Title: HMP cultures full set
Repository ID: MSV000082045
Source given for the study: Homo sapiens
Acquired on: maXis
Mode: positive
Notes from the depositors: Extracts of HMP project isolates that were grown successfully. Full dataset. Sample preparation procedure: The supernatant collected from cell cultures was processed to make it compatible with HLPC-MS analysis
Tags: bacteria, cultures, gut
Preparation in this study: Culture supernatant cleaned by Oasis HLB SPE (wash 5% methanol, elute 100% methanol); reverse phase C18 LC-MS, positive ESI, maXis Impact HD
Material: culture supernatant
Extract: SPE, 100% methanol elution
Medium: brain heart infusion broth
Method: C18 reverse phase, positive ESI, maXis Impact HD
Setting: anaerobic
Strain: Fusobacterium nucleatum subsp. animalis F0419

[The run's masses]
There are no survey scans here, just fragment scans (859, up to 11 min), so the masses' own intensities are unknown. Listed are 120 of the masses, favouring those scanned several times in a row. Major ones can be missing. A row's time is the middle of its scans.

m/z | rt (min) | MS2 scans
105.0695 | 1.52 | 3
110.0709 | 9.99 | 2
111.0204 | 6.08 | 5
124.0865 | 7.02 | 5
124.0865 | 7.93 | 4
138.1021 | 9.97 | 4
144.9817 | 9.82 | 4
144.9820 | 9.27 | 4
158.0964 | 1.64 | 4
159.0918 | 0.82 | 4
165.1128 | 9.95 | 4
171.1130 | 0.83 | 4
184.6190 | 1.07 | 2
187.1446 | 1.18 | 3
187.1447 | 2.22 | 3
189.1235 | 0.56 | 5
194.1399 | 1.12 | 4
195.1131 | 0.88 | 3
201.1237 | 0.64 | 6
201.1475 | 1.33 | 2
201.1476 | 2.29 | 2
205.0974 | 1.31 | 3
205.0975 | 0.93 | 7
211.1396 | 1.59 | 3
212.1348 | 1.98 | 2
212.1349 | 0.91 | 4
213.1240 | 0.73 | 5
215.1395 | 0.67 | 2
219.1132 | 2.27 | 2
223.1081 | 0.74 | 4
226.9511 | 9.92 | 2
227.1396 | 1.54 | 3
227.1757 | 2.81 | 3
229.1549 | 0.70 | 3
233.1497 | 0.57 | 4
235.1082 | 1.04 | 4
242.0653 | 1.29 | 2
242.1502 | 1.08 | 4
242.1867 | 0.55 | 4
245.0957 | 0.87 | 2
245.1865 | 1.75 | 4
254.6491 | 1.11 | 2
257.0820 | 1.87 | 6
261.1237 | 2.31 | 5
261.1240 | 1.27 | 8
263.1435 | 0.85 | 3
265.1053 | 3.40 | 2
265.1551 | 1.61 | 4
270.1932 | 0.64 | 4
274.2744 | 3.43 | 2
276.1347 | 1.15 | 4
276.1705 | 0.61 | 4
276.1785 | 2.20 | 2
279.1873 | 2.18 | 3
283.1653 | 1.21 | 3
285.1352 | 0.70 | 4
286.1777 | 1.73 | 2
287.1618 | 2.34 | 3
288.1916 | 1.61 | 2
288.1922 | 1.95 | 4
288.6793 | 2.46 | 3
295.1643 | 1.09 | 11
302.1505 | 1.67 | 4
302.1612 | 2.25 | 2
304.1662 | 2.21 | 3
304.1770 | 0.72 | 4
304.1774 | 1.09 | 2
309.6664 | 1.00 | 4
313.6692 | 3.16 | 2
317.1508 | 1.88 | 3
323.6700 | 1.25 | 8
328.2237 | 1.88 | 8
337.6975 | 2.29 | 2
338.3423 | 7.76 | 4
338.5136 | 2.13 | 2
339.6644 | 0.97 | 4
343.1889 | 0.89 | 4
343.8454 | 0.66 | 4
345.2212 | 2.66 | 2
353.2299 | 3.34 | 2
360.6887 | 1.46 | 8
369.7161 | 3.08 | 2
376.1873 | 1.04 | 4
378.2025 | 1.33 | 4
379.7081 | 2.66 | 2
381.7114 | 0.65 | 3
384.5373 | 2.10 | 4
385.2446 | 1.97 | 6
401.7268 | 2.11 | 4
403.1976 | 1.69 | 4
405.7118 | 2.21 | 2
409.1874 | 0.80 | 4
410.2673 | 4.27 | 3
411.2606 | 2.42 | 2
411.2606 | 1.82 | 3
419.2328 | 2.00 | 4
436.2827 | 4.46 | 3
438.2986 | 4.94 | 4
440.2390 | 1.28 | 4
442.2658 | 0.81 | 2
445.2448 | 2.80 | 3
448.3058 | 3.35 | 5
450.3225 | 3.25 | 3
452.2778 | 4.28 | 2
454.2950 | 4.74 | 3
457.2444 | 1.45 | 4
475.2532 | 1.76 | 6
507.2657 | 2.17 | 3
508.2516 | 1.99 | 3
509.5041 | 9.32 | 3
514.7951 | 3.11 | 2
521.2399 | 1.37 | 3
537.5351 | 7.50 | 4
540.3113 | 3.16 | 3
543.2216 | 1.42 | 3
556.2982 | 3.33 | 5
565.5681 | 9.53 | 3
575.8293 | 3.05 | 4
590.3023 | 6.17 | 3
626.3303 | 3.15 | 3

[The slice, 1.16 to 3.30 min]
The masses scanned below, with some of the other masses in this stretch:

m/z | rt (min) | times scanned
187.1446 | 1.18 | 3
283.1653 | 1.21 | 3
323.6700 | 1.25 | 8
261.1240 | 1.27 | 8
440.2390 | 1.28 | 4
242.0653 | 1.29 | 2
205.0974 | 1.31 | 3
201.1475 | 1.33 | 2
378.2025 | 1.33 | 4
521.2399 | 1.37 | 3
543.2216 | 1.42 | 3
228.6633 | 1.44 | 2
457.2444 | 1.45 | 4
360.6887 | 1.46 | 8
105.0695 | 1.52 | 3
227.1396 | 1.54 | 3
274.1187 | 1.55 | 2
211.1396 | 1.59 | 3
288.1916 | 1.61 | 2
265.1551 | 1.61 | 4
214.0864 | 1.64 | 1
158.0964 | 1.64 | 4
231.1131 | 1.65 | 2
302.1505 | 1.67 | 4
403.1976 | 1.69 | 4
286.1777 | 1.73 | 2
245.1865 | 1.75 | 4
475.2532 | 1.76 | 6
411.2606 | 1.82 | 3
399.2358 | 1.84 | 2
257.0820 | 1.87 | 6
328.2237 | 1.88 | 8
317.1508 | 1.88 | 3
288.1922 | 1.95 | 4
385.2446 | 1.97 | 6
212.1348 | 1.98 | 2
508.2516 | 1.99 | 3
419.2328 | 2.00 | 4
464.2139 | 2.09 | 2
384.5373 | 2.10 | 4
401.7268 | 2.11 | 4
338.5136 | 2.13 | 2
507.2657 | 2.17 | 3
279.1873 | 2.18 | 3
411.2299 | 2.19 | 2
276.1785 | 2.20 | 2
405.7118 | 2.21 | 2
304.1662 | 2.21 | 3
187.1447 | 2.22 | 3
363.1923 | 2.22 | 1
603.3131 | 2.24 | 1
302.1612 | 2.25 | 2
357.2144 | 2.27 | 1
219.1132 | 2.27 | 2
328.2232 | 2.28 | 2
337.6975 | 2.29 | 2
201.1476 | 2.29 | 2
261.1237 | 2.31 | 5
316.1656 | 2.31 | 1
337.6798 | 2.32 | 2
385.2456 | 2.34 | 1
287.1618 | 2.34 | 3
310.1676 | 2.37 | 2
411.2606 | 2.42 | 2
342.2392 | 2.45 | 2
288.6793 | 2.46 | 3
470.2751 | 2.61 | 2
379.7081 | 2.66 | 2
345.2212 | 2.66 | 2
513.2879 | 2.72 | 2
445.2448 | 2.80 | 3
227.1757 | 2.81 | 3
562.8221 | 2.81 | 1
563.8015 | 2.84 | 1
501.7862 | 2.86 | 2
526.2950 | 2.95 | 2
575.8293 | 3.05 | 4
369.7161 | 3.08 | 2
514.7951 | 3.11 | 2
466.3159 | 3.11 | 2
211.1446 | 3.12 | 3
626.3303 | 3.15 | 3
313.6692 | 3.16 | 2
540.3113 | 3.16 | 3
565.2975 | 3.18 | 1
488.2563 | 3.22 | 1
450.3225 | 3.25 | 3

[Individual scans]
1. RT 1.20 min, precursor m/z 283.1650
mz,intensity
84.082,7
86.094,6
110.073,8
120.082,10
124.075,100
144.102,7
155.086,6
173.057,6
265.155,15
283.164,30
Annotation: Ion formula probably C14H23N2O4+.
Peak formulas, by exact mass: m/z 283.164 precursor; m/z 265.155 C14H21N2O3+; m/z 155.086 C12H11+; m/z 144.102 C7H14NO2+; m/z 124.075 C7H10NO+

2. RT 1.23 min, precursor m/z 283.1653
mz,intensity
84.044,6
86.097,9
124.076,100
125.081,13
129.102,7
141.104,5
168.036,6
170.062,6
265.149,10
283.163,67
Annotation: Ion formula C14H23N2O4+; adduct and structure open. Class: Carboxylic acids and derivatives.
Peak formulas, by exact mass: m/z 283.163 precursor; m/z 129.102 C6H13N2O+; m/z 124.076 C7H10NO+; m/z 84.044 C4H6NO+

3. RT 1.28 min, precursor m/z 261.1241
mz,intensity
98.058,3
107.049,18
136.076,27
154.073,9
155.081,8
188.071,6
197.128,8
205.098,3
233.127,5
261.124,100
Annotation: cyclo(tyrosyl-prolyl), O=C1NC(Cc2ccc(O)cc2)C(=O)N2CCCC12 or a close isomer (C14H16N2O3, [M+H]+). Class: Carboxylic acids and derivatives.
Peak formulas, by exact mass: m/z 261.124 precursor; m/z 233.127 C13H17N2O2+; m/z 188.071 C11H10NO2+; m/z 155.081 C7H11N2O2+; m/z 154.073 C7H10N2O2+•; m/z 136.076 C8H10NO+; m/z 107.049 C7H7O+

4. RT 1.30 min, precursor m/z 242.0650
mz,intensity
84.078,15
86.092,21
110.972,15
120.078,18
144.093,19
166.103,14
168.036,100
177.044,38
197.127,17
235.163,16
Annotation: No confident match or formula.

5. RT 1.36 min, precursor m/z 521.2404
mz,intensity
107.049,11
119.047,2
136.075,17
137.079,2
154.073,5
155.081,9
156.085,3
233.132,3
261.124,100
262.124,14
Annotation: Ion formula C28H33N4O6+; adduct and structure open. Class: Carboxylic acids and derivatives.
Peak formulas, by exact mass: m/z 261.124 C14H17N2O3+; m/z 155.081 C7H11N2O2+; m/z 136.075 C8H10NO+; m/z 107.049 C7H7O+

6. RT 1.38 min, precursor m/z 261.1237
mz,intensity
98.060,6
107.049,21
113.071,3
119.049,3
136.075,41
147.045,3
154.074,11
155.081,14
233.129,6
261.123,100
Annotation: Tentative: cyclo(tyrosyl-prolyl) (C14H16N2O3, [M+H]+), O=C1C(Cc2ccc(O)cc2)N=C(O)C2CCCN12, or a close isomer. Compound class: Carboxylic acids and derivatives.
Peak formulas, by exact mass: m/z 261.123 precursor; m/z 233.129 C13H17N2O2+; m/z 155.081 C7H11N2O2+; m/z 154.074 C7H10N2O2+•; m/z 147.045 C9H7O2+; m/z 136.075 C8H10NO+; m/z 119.049 C8H7O+; m/z 113.071 C5H9N2O+; m/z 107.049 C7H7O+; m/z 98.060 C5H8NO+

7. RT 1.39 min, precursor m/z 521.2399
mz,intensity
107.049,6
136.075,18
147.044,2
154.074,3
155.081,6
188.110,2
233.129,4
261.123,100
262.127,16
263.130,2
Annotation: Ion formula C28H33N4O6+; adduct and structure open. Class: Carboxylic acids and derivatives.
Peak formulas, by exact mass: m/z 261.123 C14H17N2O3+; m/z 155.081 C7H11N2O2+; m/z 136.075 C8H10NO+; m/z 107.049 C7H7O+

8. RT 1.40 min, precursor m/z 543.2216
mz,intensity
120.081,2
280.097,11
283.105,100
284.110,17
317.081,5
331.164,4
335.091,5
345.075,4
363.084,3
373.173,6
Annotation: Ion formula C28H32N4NaO6+; adduct and structure open. Class: Carboxylic acids and derivatives.
Peak formulas, by exact mass: m/z 373.173 C18H26N2NaO5+; m/z 345.075 C21H13O5+; m/z 317.081 C20H13O4+; m/z 283.105 C14H16N2NaO3+; m/z 280.097 C17H14NO3+

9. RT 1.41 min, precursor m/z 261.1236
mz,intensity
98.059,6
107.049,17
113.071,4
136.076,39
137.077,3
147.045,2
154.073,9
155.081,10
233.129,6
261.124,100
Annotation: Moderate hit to cyclo(tyrosyl-prolyl), O=C1C(Cc2ccc(O)cc2)N=C(O)C2CCCN12; C14H16N2O3 as [M+H]+. The formula is firmer than the structure.
Peak formulas, by exact mass: m/z 261.124 precursor; m/z 233.129 C13H17N2O2+; m/z 155.081 C7H11N2O2+; m/z 154.073 C7H10N2O2+•; m/z 147.045 C9H7O2+; m/z 136.076 C8H10NO+; m/z 113.071 C5H9N2O+; m/z 107.049 C7H7O+

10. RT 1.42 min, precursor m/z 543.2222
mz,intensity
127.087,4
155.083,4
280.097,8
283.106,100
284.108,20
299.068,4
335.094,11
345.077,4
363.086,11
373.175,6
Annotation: Ion formula C28H32N4NaO6+; adduct and structure open. Class: Carboxylic acids and derivatives.
Peak formulas, by exact mass: m/z 363.086 C21H15O6+; m/z 335.094 C12H16N4NaO6+; m/z 299.068 C18H12NaO3+; m/z 280.097 C17H14NO3+

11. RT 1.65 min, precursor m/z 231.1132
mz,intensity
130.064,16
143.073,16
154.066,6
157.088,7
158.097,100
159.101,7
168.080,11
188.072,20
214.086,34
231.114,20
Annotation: Level 2: Tetrahydroharman-3-carboxylic acid | C13H14N2O2 | [M+H]+ | CC1NC(C(=O)O)Cc2c1[nH]c1ccccc21. Belongs to Alkaloids and derivatives / Harmala alkaloids.
Peak formulas, by exact mass: m/z 231.114 precursor; m/z 214.086 C13H12NO2+; m/z 168.080 C12H10N+; m/z 158.097 C11H12N+; m/z 143.073 C10H9N+•; m/z 130.064 C9H8N+ indolylmethyl (quinolinium)

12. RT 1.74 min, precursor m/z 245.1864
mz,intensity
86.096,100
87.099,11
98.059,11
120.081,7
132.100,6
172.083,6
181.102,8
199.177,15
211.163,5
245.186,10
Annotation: Ion C12H25N2O3+, likely [M+H]+ of C12H24N2O3; structure open.
Peak formulas, by exact mass: m/z 245.186 precursor; m/z 98.059 C5H8NO+; m/z 86.096 C5H12N+

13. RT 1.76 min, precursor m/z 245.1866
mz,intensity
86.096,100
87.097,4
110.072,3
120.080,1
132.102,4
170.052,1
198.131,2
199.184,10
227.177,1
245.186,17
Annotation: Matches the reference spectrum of Leucylleucine. Formula C12H24N2O3, ion [M+H]+, structure CC(C)CC(N)C(=O)NC(CC(C)C)C(=O)O. The isomer H-Leu-Ile-OH (CCC(C)C(NC(=O)C(N)CC(C)C)C(=O)O) fits about as well.
Peak formulas, by exact mass: m/z 245.186 precursor; m/z 132.102 C6H14NO2+; m/z 86.096 C5H12N+

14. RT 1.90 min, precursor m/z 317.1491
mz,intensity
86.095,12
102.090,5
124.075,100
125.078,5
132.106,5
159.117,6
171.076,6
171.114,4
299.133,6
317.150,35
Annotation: Ion C17H21N2O4+, likely [M+H]+ of C17H20N2O4; structure open.
Peak formulas, by exact mass: m/z 317.150 precursor; m/z 171.076 C7H11N2O3+; m/z 159.117 C12H15+; m/z 124.075 C7H10NO+; m/z 86.095 C5H12N+

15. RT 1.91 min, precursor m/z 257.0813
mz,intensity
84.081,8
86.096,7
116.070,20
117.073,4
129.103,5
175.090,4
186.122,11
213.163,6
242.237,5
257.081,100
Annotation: Fragments with one fitting formula: 129.103 C6H13N2O+, 116.070 C5H10NO2+, 86.096 C5H12N+, 84.081 C5H10N+.

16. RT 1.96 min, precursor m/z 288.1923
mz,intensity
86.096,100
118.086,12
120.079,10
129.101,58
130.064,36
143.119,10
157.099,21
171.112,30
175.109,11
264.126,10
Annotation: Ion C13H26N3O4+, likely [M+H]+ of C13H25N3O4; structure open.
Chance of each structure for C13H25N3O4 [M+H]+: Gly-Val-Leu, CC(C)CC(NC(=O)C(NC(=O)CN)C(C)C)C(=O)O, p=0.10; Gly-Leu-Val, CC(C)CC(NC(=O)CN)C(=O)NC(C(=O)O)C(C)C, p=0.08; Leu-Gly-Val, CC(C)CC(N)C(=O)NCC(=O)NC(C(=O)O)C(C)C, p=0.07; Gly-Ile-Val, CCC(C)C(NC(=O)CN)C(=O)NC(C(=O)O)C(C)C, p=0.06; Gly-Val-Ile, CCC(C)C(NC(=O)C(NC(=O)CN)C(C)C)C(=O)O, p=0.05; something else, p=0.64
Peak formulas, by exact mass: m/z 175.109 C10H13N3+•; m/z 171.112 C8H15N2O2+; m/z 130.064 C9H8N+; m/z 129.101 C6H13N2O+; m/z 118.086 C5H12NO2+; m/z 86.096 C5H12N+

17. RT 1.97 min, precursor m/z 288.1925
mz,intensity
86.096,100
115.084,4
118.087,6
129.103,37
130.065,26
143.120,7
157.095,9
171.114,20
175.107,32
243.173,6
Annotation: Ion C13H26N3O4+, likely [M+H]+ of C13H25N3O4; structure open.
Chance of each structure for C13H25N3O4 [M+H]+: Gly-Val-Leu, CC(C)CC(NC(=O)C(NC(=O)CN)C(C)C)C(=O)O, p=0.10; Gly-Leu-Val, CC(C)CC(NC(=O)CN)C(=O)NC(C(=O)O)C(C)C, p=0.08; Leu-Gly-Val, CC(C)CC(N)C(=O)NCC(=O)NC(C(=O)O)C(C)C, p=0.07; Gly-Ile-Val, CCC(C)C(NC(=O)CN)C(=O)NC(C(=O)O)C(C)C, p=0.06; Gly-Val-Ile, CCC(C)C(NC(=O)C(NC(=O)CN)C(C)C)C(=O)O, p=0.05; something else, p=0.64
Peak formulas, by exact mass: m/z 175.107 C7H15N2O3+; m/z 130.065 C9H8N+; m/z 129.103 C6H13N2O+; m/z 118.087 C5H12NO2+; m/z 86.096 C5H12N+

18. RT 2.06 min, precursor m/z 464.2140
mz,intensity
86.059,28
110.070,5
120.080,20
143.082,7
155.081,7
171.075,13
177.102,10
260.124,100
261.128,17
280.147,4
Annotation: Ion C21H30N5O7+, likely [M+H]+ of C21H29N5O7; structure open.
Chance of each structure for C21H29N5O7 [M+H]+: CC(NC(=O)CNC(=O)C1CC(O)CN1C(=O)C(Cc1ccccc1)NC(=O)CN)C(=O)O (in silico), p=0.22; something else, p=0.78
Peak formulas, by exact mass: m/z 260.124 C10H18N3O5+; m/z 177.102 C10H13N2O+; m/z 171.075 C7H11N2O3+; m/z 155.081 C7H11N2O2+; m/z 143.082 C6H11N2O2+; m/z 86.059 C4H8NO+

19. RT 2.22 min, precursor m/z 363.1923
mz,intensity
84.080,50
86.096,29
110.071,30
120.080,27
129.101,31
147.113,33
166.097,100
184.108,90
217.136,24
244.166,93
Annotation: Fragments with one fitting formula: 166.097 C8H12N3O+, 147.113 C6H15N2O2+, 110.071 C5H8N3+, 86.096 C5H12N+, 84.080 C5H10N+.

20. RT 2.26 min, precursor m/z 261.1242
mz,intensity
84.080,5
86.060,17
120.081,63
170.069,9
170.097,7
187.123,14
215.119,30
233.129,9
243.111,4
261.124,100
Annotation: Ion formula C14H17N2O3+; adduct and structure open. Class: Carboxylic acids and derivatives.
Peak formulas, by exact mass: m/z 261.124 precursor; m/z 243.111 C14H15N2O2+; m/z 233.129 C13H17N2O2+; m/z 215.119 C13H15N2O+; m/z 187.123 C12H15N2+; m/z 170.097 C12H12N+; m/z 170.069 C7H10N2O3+•; m/z 86.060 C4H8NO+; m/z 84.080 C5H10N+

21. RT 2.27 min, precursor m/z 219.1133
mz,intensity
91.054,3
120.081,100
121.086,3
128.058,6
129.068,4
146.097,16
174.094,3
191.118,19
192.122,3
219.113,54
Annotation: Ion formula C12H15N2O2+; adduct and structure open. Class: Carboxylic acids and derivatives.
Chance of each structure for C12H14N2O2 [M+H]+: Cyclo(L-Phe-Ala), CC1NC(=O)C(Cc2ccccc2)NC1=O, p=0.46; something else, p=0.54
Peak formulas, by exact mass: m/z 219.113 precursor; m/z 191.118 C11H15N2O+; m/z 146.097 C10H12N+

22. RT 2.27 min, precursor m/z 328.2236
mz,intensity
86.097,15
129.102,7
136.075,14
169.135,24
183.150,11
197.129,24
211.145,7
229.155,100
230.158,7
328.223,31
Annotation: Ion C16H30N3O4+, likely [M+H]+ of C16H29N3O4; structure open. Class: Carboxylic acids and derivatives.
Chance of each structure for C16H29N3O4 [M+H]+: Diprotin B, CC(C)CC(NC(=O)C1CCCN1C(=O)C(N)C(C)C)C(=O)O, p=0.44; CCC(C)C(NC(=O)C1CCCN1C(=O)C(N)C(C)C)C(=O)O, p=0.30; something else, p=0.26
Peak formulas, by exact mass: m/z 328.223 precursor; m/z 229.155 C11H21N2O3+; m/z 211.145 C11H19N2O2+; m/z 197.129 C10H17N2O2+; m/z 183.150 C10H19N2O+; m/z 136.075 C8H10NO+; m/z 129.102 C6H13N2O+; m/z 86.097 C5H12N+

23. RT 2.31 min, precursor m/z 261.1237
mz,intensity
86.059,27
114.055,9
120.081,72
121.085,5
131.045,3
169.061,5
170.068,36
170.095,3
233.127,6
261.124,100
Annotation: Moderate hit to cyclo(Phe-4-Hyp), O=C1NC(Cc2ccccc2)C(=O)N2CC(O)CC12; C14H16N2O3 as [M+H]+. The formula is firmer than the structure. Class: Carboxylic acids and derivatives.
Peak formulas, by exact mass: m/z 261.124 precursor; m/z 233.127 C13H17N2O2+; m/z 170.068 C7H10N2O3+•; m/z 131.045 C4H7N2O3+; m/z 114.055 C5H8NO2+

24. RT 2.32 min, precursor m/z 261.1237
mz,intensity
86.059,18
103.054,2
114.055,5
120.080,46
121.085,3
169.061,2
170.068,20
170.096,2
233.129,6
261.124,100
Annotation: Tentative: cyclo(Phe-4-Hyp) (C14H16N2O3, [M+H]+), O=C1NC(Cc2ccccc2)C(=O)N2CC(O)CC12, or a close isomer.
Peak formulas, by exact mass: m/z 261.124 precursor; m/z 233.129 C13H17N2O2+; m/z 170.068 C7H10N2O3+•; m/z 114.055 C5H8NO2+; m/z 103.054 C8H7+

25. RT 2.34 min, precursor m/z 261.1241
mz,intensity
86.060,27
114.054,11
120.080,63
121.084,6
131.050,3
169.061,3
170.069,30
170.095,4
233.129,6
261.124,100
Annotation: [M+H]+ of C14H16N2O3. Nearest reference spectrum cyclo(Phe-4-Hyp), O=C1NC(Cc2ccccc2)C(=O)N2CC(O)CC12; the fit is partial, so an isomer is as likely.
Peak formulas, by exact mass: m/z 261.124 precursor; m/z 233.129 C13H17N2O2+; m/z 170.069 C7H10N2O3+•; m/z 114.054 C5H8NO2+

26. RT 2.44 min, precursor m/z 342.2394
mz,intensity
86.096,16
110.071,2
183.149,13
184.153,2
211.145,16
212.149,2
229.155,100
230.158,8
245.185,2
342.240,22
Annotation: [M+H]+, C17H31N3O4, CCC(C)C(N)C(=O)N1CCCC1C(=O)NC(C(=O)O)C(C)CC, diprotin A [level 2] Regioisomers cannot be ruled out by MS2. Belongs to Organic acids and derivatives > Carboxylic acids and derivatives.
Peak formulas, by exact mass: m/z 342.240 precursor; m/z 229.155 C11H21N2O3+; m/z 211.145 C11H19N2O2+; m/z 183.149 C10H19N2O+; m/z 86.096 C5H12N+

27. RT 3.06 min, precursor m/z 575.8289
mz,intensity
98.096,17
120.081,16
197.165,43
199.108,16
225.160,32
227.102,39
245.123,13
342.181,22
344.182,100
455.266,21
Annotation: Fragments with one fitting formula: 98.096 C6H12N+.

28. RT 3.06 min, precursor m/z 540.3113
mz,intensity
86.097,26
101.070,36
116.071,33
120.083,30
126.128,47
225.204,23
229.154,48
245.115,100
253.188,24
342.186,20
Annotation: Fragments with one fitting formula: 126.128 C8H16N+, 116.071 C5H10NO2+, 101.070 C4H9N2O+.

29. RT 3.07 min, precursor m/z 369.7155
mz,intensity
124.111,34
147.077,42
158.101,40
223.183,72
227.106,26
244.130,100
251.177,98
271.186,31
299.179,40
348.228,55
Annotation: No annotation.

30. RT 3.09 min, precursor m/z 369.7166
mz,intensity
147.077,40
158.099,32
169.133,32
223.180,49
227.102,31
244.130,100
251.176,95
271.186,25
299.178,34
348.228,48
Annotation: Unknown.

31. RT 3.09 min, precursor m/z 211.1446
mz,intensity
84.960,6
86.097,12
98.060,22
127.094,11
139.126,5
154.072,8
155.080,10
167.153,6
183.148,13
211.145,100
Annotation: Ion C11H19N2O2+, likely [M+H]+ of C11H18N2O2; structure open.

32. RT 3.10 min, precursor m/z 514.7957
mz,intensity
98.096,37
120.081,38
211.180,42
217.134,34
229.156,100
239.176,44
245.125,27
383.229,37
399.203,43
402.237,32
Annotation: Fragments with one fitting formula: 98.096 C6H12N+.

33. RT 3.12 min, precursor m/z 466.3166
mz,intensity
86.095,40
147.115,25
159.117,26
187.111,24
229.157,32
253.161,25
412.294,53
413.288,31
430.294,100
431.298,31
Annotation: Ion formula C26H44NO6+; adduct and structure open.

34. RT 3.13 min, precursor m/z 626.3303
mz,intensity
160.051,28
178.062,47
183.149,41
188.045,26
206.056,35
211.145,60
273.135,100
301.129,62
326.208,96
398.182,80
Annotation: Ion C31H44N7O7+, likely [M+H]+ of C31H43N7O7; structure open.
Peak formulas, by exact mass: m/z 398.182 C20H24N5O4+; m/z 301.129 C15H17N4O3+; m/z 273.135 C14H17N4O2+; m/z 206.056 C9H8N3O3+; m/z 188.045 C9H6N3O2+; m/z 183.149 C10H19N2O+; m/z 178.062 C8H8N3O2+; m/z 160.051 C8H6N3O+

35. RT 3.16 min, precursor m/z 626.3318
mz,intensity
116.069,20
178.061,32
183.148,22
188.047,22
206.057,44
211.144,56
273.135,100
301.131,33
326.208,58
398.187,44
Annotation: Ion C31H44N7O7+, likely [M+H]+ of C31H43N7O7; structure open. Class: Carboxylic acids and derivatives.
Peak formulas, by exact mass: m/z 273.135 C14H17N4O2+; m/z 211.144 C11H19N2O2+; m/z 188.047 C11H8O3+•; m/z 178.061 C8H8N3O2+

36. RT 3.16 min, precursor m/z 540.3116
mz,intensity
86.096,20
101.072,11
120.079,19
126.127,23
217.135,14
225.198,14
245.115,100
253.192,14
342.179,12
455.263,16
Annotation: Fragments with one fitting formula: 126.127 C8H16N+, 86.096 C5H12N+.

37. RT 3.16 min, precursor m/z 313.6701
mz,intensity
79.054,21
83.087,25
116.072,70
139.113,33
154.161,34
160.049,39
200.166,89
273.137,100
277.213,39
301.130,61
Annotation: Fragments with one fitting formula: 79.054 C6H7+.

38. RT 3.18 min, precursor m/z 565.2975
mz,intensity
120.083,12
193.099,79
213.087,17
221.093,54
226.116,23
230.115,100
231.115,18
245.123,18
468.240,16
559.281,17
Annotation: Not annotated.

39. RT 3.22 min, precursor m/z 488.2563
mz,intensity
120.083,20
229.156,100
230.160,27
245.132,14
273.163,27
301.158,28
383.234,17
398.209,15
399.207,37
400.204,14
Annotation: Unassigned.

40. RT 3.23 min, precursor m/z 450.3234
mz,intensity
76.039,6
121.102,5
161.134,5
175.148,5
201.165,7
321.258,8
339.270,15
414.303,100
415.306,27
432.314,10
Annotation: Ion formula C26H44NO5+; adduct and structure open. This scan alone may not settle the call.

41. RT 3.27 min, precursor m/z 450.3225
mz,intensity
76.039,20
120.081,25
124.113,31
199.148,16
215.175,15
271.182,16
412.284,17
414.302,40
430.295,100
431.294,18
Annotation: Ion formula C26H44NO5+; adduct and structure open.

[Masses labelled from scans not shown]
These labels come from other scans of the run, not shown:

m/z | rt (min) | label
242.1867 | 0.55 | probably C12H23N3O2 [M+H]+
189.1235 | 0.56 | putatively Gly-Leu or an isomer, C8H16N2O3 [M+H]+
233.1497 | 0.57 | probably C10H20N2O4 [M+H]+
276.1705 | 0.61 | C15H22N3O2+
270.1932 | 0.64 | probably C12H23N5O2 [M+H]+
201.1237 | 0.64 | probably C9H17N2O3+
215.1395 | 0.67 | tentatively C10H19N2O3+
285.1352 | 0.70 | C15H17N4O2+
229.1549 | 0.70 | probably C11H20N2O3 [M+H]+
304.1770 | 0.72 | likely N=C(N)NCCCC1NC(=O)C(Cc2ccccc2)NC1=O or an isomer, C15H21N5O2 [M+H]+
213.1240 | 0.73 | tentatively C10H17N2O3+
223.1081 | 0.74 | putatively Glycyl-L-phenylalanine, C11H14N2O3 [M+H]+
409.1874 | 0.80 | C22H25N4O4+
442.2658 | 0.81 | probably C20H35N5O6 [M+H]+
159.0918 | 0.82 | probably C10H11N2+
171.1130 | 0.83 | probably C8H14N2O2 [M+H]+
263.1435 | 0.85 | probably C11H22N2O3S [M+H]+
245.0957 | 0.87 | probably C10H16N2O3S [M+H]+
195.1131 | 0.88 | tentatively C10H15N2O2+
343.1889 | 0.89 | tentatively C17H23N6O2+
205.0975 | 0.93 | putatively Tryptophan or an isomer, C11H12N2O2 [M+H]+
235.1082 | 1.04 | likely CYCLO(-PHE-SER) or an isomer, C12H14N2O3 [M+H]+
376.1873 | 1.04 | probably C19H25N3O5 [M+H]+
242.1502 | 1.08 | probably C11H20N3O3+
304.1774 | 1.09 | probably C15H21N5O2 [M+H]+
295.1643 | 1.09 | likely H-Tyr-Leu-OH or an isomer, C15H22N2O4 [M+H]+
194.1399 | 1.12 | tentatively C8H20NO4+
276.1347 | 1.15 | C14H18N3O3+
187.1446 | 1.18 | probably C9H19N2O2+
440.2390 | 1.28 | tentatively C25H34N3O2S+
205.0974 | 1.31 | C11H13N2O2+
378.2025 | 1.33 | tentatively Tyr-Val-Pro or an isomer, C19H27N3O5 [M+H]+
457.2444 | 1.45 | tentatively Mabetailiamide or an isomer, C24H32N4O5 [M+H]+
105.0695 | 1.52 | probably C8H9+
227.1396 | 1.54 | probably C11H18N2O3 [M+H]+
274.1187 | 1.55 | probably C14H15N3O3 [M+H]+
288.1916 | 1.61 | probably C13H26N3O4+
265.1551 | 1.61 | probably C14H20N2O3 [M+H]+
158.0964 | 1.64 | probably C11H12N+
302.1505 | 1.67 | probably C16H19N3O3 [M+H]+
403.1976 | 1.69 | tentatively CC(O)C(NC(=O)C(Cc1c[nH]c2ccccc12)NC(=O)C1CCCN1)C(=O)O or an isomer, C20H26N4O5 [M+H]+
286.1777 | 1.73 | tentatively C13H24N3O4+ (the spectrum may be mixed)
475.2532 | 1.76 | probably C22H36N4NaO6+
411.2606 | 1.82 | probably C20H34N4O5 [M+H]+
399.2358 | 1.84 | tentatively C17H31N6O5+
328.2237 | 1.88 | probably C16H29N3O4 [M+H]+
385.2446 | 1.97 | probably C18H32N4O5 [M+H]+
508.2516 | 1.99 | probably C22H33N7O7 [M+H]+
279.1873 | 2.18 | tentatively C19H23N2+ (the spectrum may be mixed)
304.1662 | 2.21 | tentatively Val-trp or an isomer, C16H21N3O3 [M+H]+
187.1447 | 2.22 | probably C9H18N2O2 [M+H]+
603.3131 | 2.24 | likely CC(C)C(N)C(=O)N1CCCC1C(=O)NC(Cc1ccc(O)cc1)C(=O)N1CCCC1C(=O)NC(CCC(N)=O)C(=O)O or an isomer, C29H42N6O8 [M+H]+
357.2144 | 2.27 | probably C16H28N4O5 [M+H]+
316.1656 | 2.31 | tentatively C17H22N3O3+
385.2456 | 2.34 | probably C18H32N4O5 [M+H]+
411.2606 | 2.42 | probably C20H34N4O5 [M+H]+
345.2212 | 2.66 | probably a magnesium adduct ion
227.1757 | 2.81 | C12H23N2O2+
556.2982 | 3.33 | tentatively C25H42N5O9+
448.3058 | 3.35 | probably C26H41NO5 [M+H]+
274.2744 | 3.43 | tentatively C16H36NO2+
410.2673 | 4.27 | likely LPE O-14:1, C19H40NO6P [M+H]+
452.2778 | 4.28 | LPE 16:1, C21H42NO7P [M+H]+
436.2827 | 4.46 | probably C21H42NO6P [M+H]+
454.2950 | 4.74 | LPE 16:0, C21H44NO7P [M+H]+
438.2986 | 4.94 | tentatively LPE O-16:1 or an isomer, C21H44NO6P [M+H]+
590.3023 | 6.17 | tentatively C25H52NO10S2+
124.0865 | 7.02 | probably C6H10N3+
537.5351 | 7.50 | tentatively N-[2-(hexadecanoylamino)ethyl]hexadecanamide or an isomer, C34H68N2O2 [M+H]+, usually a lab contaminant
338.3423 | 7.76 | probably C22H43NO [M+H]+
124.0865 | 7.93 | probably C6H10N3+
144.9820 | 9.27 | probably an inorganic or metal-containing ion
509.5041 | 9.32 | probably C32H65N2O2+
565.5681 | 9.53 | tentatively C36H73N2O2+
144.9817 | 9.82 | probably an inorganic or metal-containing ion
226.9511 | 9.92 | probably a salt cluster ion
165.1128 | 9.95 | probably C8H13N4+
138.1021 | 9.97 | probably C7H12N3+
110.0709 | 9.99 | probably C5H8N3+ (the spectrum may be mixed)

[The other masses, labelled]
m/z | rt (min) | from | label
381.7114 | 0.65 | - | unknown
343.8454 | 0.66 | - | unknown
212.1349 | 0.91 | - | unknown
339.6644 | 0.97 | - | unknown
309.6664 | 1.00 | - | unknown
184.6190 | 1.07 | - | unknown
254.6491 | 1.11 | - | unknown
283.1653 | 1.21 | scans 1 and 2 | tentatively C14H23N2O4+
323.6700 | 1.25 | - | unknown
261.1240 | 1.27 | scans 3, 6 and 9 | cyclo(tyrosyl-prolyl) or an isomer, C14H16N2O3 [M+H]+
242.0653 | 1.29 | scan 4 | unknown
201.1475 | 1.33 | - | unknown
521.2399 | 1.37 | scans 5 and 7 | C28H33N4O6+
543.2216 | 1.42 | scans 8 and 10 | C28H32N4NaO6+
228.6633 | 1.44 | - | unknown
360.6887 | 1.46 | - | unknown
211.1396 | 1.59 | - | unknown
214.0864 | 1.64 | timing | probably [M+H-NH3]+ of the molecule that gives 231.1131 (putatively Tetrahydroharman-3-carboxylic acid)
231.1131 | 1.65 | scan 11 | putatively Tetrahydroharman-3-carboxylic acid, C13H14N2O2 [M+H]+
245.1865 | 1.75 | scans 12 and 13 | putatively Leucylleucine or an isomer, C12H24N2O3 [M+H]+
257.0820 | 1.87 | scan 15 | unknown
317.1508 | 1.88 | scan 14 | probably C17H20N2O4 [M+H]+
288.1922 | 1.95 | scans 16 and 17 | probably C13H25N3O4 [M+H]+
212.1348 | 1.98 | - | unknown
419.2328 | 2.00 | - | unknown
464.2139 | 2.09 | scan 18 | probably C21H29N5O7 [M+H]+
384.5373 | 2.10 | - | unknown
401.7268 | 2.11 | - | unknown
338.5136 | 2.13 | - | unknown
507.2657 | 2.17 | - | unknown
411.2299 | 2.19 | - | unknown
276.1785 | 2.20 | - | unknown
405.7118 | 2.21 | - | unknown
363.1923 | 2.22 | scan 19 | unknown
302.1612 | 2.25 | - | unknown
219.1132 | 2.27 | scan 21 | C12H15N2O2+
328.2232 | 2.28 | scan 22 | probably C16H29N3O4 [M+H]+
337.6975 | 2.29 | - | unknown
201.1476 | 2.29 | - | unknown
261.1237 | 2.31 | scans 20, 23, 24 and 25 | tentatively cyclo(Phe-4-Hyp) or an isomer, C14H16N2O3 [M+H]+
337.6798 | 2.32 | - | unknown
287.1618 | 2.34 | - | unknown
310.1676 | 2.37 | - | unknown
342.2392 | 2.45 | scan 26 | putatively diprotin A or an isomer, C17H31N3O4 [M+H]+
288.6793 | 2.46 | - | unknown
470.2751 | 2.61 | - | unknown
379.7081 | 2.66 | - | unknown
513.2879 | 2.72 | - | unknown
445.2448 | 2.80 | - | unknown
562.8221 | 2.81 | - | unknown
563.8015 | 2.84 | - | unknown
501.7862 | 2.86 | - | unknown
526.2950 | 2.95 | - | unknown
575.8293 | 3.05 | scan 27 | unknown
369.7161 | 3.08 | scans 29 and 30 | unknown
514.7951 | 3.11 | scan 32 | unknown
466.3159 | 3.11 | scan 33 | probably C26H44NO6+
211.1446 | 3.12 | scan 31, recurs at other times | probably C11H18N2O2 [M+H]+ (perhaps background, or a peak's tail)
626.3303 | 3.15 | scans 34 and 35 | probably C31H43N7O7 [M+H]+
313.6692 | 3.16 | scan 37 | unknown
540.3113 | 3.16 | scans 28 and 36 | unknown
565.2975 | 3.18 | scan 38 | unknown
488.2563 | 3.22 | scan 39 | unknown
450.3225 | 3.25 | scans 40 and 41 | probably C26H44NO5+
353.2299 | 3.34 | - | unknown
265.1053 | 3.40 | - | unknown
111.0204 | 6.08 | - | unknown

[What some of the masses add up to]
- At 1.65 min, 2 masses probably come from one molecule, putatively Tetrahydroharman-3-carboxylic acid (C13H14N2O2): 231.1131 [M+H]+ and 214.0864 [M+H-NH3]+.